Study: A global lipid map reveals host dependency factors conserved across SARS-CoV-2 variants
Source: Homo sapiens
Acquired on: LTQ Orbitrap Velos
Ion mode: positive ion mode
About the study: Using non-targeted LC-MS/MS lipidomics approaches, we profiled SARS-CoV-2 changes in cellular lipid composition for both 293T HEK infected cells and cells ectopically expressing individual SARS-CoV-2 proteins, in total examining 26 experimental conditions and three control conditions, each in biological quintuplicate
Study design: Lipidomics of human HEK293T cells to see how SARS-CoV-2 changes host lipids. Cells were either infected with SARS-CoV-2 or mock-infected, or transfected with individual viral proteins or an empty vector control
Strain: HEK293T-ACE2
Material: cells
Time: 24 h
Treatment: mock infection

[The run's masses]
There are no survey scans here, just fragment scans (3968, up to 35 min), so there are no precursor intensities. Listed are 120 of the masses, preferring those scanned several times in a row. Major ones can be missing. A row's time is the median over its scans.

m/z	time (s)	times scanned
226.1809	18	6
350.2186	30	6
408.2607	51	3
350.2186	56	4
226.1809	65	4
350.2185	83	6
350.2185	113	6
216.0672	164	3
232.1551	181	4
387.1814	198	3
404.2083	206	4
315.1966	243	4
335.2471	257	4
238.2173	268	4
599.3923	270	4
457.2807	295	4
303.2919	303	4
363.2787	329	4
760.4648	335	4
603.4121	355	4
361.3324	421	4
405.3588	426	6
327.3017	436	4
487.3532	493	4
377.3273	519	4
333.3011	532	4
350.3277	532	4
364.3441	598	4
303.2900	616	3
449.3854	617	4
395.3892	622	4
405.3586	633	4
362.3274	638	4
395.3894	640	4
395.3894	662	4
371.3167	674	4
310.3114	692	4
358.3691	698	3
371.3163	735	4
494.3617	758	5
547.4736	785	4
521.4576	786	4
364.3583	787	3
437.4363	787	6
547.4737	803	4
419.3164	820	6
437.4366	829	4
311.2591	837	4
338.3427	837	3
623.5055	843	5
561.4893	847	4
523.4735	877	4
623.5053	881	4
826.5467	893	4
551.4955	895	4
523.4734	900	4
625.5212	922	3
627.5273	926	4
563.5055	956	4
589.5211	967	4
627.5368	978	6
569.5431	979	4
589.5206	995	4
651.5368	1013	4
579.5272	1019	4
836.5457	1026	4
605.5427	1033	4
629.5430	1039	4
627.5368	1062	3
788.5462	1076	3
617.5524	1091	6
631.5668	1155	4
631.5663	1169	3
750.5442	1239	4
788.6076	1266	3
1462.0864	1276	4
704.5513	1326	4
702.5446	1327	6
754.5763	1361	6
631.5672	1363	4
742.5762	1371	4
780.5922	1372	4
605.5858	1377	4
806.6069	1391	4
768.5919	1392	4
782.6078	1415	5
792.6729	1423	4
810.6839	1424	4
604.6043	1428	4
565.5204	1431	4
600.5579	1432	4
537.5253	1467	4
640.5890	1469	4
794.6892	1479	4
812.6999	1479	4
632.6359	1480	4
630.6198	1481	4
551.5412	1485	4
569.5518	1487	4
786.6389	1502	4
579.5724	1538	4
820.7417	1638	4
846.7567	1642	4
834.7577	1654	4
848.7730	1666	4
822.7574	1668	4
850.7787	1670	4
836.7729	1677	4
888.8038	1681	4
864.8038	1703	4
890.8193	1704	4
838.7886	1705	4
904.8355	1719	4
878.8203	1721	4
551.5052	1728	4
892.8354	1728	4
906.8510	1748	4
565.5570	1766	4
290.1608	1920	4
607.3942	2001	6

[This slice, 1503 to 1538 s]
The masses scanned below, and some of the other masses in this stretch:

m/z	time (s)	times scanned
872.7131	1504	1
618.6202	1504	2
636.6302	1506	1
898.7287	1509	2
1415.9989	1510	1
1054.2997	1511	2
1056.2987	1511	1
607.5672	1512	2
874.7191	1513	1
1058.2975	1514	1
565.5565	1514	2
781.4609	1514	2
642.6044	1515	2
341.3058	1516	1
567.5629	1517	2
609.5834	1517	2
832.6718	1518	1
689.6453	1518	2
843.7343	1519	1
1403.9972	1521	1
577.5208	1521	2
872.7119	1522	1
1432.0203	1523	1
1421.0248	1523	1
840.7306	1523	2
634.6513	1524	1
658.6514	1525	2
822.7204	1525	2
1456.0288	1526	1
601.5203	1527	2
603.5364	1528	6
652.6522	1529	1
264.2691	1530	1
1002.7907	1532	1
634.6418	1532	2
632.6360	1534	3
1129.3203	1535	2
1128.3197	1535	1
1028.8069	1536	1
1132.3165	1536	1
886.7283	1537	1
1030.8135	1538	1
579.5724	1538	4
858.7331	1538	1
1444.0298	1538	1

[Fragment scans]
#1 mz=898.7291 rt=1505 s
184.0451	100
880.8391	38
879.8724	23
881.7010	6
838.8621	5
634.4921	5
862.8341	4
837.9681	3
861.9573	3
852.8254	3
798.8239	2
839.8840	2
Tentative composition C52H101NO8P+. This scan alone may not settle the call.

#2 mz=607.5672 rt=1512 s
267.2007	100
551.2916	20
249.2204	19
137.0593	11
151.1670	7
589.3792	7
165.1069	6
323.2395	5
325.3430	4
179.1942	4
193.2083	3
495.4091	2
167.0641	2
Ion formula C39H75O4+; adduct and structure open. This scan alone may not settle the call. Much of the strong signal is not assigned to this ion.

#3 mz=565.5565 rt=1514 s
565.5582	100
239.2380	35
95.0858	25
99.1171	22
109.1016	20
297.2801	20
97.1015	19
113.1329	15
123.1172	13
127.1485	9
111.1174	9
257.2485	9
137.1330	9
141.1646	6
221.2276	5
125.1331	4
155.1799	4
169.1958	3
Tentative composition C37H73O3+. Another ion of the same compound would help confirm this. Confidence 0.65.

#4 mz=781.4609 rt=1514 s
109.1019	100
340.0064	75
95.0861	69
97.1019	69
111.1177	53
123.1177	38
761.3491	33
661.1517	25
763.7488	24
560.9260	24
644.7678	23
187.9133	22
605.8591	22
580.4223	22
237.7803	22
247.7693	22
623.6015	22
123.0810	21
Assigned ions: 123.1177 C9H15+, 123.0810 C8H11O+, 111.1177 C8H15+, 109.1019 C8H13+, 97.1019 C7H13+, 95.0861 C7H11+. Tentative composition C38H69O16+. Confidence 0.61.
Possible structures for C38H68O16 [M+H]+ (probability): Halymecin G, CCCCCC(CC(CC(=O)OC(CCCCC)CC(O)CC(=O)OC(CCCCC)CC(O)CC(=O)O)OC1OC(CO)C(O)C(O)C1O)OC(C)=O, p=0.13; none of these, p=0.87

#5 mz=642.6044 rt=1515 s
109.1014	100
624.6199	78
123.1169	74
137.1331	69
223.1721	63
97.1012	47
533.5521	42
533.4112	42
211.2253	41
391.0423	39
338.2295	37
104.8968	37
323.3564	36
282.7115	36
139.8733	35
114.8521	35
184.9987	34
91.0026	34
Fragment formulas: 137.1331 C10H17+, 123.1169 C9H15+, 109.1014 C8H13+, 97.1012 C7H13+. Ion formula C39H80NO5+; adduct and structure open.

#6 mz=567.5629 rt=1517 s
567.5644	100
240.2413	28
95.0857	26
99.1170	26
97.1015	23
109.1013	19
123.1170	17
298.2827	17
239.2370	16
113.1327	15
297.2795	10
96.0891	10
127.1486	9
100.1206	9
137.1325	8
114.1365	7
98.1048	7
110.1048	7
Small ions: 123.1170 C9H15+, 109.1013 C8H13+, 99.1170 C7H15+, 97.1015 C7H13+, 95.0857 C7H11+.

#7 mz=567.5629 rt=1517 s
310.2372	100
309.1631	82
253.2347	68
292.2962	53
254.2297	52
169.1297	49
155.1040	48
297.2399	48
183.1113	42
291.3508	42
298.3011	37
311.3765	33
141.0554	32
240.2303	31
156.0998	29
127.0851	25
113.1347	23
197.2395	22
Small ions: 141.0554 C7H9O3+.

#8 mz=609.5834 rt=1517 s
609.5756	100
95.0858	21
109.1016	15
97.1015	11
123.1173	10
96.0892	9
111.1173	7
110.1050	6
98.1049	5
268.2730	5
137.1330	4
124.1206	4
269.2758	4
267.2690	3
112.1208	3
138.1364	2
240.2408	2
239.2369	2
Small ions: 123.1173 C9H15+, 111.1173 C8H15+, 109.1016 C8H13+, 97.1015 C7H13+, 95.0858 C7H11+. Formula candidates: C39H77O4+, score 0.47.

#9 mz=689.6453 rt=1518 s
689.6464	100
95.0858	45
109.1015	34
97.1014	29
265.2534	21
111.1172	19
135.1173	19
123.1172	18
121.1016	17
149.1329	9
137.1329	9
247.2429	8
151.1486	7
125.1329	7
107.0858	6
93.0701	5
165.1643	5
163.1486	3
Assigned product ions: 265.2534 C18H33O+, 109.1015 C8H13+, 97.1014 C7H13+, 95.0858 C7H11+. Tentative composition C45H85O4+.

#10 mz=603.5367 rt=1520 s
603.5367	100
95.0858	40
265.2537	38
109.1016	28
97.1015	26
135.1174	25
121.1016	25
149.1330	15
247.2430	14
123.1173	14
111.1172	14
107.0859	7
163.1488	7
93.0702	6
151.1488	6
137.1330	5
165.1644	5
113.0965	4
Assigned ions: 265.2537 C18H33O+, 109.1016 C8H13+, 97.1015 C7H13+, 95.0858 C7H11+. C39H71O4+; most likely C39H72O5 as [M+H-H2O]+. No structure assigned. Confidence 0.96. Likely class: Glycerolipids.

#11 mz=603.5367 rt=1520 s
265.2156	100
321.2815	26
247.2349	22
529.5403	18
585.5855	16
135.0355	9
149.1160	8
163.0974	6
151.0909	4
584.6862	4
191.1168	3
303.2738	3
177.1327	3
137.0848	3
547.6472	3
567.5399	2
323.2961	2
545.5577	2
Tentative composition C39H71O4+.

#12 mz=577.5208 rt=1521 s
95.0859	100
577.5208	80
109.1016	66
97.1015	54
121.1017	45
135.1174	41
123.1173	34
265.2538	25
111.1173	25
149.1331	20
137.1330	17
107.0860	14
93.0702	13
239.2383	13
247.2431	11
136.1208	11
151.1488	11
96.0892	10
Assigned product ions: 121.1017 C9H13+, 109.1016 C8H13+, 97.1015 C7H13+, 95.0859 C7H11+. Ion formula C37H69O4+; adduct and structure open. Confidence 1.00. Likely class: Glycerolipids.

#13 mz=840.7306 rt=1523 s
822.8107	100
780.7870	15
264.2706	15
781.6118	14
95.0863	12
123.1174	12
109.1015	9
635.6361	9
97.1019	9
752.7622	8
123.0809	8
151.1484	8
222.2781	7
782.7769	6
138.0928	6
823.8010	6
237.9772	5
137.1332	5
Fragment formulas: 264.2706 C18H34N+, 123.1174 C9H15+, 95.0863 C7H11+. Tentative composition C50H98NO8+.

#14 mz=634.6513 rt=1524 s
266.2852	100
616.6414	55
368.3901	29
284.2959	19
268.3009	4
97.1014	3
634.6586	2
Assigned ions: 616.6414 C42H82NO+, 368.3901 C24H50NO+, 284.2959 C18H38NO+, 266.2852 C18H36N+. Ion formula C42H84NO2+; adduct and structure open. Confidence 1.00.

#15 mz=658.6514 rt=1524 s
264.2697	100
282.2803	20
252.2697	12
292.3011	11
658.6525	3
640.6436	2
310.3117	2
Fragments: 282.2803 C18H36NO+, 264.2697 C18H34N+, 252.2697 C17H34N+. Lipid: Cer 18:1;O2/26:1 (C44H85NO3, [M+H-H2O]+). Double-bond positions are not determined.

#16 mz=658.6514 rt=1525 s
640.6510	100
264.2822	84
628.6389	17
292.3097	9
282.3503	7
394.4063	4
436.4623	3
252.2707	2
Ion formula C44H84NO2+; adduct and structure open. Confidence 0.98. Likely class: Sphingolipids. This scan alone may not settle the call.

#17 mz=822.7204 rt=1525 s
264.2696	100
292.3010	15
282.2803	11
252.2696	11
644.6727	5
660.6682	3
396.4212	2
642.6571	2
Assigned ions: 292.3010 C20H38N+, 264.2696 C18H34N+. A weak lead: HexCer 44:1;O2, C50H97NO8, [M+H-H2O]+. Confidence 0.51.

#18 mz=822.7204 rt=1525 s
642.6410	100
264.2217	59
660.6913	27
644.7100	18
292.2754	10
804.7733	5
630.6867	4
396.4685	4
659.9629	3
C50H96NO7+; most likely C50H97NO8 as [M+H-H2O]+. No structure assigned. This scan alone may not settle the call. Confidence 0.92.

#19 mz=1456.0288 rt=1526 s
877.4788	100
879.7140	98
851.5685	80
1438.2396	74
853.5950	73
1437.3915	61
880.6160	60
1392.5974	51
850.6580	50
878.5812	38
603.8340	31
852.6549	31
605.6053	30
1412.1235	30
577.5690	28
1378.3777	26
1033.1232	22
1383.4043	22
Tentative composition C81H149O17P2+. Another ion of the same compound would help confirm this. Much of the strong signal is not assigned to this ion.

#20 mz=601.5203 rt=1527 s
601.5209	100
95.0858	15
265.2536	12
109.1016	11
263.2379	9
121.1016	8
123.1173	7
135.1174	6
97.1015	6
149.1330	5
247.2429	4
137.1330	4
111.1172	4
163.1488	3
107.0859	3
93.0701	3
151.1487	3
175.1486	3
Peaks explained: 265.2536 C18H33O+, 263.2379 C18H31O+, 109.1016 C8H13+, 95.0858 C7H11+. C39H69O4+; most likely C39H70O5 as [M+H-H2O]+. No structure assigned. Confidence 0.84.

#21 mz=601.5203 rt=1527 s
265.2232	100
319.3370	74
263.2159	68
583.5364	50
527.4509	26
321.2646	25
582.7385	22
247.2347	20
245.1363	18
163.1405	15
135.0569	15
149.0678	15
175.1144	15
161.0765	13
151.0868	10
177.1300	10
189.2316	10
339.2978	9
Tentative composition C39H69O4+. This scan alone may not settle the call. Much of the strong signal is not assigned to this ion.

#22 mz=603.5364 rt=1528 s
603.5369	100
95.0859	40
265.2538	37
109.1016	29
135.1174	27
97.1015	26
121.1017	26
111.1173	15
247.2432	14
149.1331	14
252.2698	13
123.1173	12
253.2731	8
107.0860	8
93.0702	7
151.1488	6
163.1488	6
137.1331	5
Peaks explained: 265.2538 C18H33O+, 95.0859 C7H11+. C39H71O4+; most likely C39H72O5 as [M+H-H2O]+. No structure assigned. Confidence 0.96.

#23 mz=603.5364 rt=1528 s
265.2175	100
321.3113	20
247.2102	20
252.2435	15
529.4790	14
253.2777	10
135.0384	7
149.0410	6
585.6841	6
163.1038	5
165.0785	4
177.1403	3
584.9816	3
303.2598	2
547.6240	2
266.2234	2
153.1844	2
Tentative composition C39H71O4+. Confidence 0.81.

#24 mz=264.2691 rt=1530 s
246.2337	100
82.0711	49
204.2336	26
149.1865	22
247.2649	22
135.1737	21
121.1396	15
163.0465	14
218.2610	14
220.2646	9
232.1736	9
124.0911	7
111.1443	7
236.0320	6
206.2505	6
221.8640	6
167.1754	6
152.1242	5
Tentative composition C18H34N+. Another ion of the same compound would help confirm this. Much of the strong signal is not assigned to this ion.

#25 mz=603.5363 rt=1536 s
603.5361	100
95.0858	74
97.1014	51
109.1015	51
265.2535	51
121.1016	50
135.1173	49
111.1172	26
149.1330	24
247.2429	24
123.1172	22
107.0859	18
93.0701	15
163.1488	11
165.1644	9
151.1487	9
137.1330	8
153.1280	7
Fragment formulas: 97.1014 C7H13+, 95.0858 C7H11+. C39H71O4+; most likely C39H72O5 as [M+H-H2O]+. No structure assigned. Confidence 0.96. Likely class: Glycerolipids.

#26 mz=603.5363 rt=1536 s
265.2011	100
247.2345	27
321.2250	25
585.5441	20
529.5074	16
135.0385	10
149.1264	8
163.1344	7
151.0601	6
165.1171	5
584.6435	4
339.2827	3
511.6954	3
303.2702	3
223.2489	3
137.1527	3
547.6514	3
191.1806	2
Tentative composition C39H71O4+. Much of the strong signal is not assigned to this ion.

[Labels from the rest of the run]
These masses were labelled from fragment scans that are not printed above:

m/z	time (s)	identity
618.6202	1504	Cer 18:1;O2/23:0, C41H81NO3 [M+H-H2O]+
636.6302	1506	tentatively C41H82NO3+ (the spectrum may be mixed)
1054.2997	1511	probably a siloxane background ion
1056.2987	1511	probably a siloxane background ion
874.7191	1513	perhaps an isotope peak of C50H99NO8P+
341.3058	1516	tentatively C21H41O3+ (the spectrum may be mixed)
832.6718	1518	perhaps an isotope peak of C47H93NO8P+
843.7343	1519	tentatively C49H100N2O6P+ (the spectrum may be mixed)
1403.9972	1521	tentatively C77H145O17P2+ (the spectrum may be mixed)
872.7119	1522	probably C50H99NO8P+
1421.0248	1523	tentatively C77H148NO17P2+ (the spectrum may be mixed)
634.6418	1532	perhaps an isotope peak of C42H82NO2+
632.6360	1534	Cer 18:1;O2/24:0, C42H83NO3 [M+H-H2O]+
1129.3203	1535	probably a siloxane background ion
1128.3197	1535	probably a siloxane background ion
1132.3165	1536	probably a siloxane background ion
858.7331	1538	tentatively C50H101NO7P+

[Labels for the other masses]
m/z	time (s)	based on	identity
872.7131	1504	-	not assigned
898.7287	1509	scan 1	tentatively C52H101NO8P+
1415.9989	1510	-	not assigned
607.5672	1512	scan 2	probably C39H75O4+ (the spectrum may be mixed)
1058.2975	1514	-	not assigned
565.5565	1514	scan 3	tentatively C37H73O3+
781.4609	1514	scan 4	tentatively C38H69O16+
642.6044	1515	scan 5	probably C39H80NO5+
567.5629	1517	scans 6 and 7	not assigned
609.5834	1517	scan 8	not assigned
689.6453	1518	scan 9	tentatively C45H85O4+
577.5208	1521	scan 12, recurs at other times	C37H69O4+ (perhaps background, or a peak's tail)
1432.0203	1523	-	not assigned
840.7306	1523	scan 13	tentatively C50H98NO8+
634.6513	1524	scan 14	C42H84NO2+
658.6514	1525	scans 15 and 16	Cer 18:1;O2/26:1, C44H85NO3 [M+H-H2O]+
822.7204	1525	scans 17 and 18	tentatively HexCer 44:1;O2, C50H97NO8 [M+H-H2O]+
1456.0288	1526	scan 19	tentatively C81H149O17P2+ (the spectrum may be mixed)
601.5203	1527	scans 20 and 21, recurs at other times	probably C39H70O5 [M+H-H2O]+ (perhaps background, or a peak's tail)
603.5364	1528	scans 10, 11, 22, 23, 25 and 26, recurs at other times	probably C39H72O5 [M+H-H2O]+ (perhaps background, or a peak's tail)
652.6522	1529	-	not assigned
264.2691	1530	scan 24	tentatively C18H34N+ (the spectrum may be mixed)
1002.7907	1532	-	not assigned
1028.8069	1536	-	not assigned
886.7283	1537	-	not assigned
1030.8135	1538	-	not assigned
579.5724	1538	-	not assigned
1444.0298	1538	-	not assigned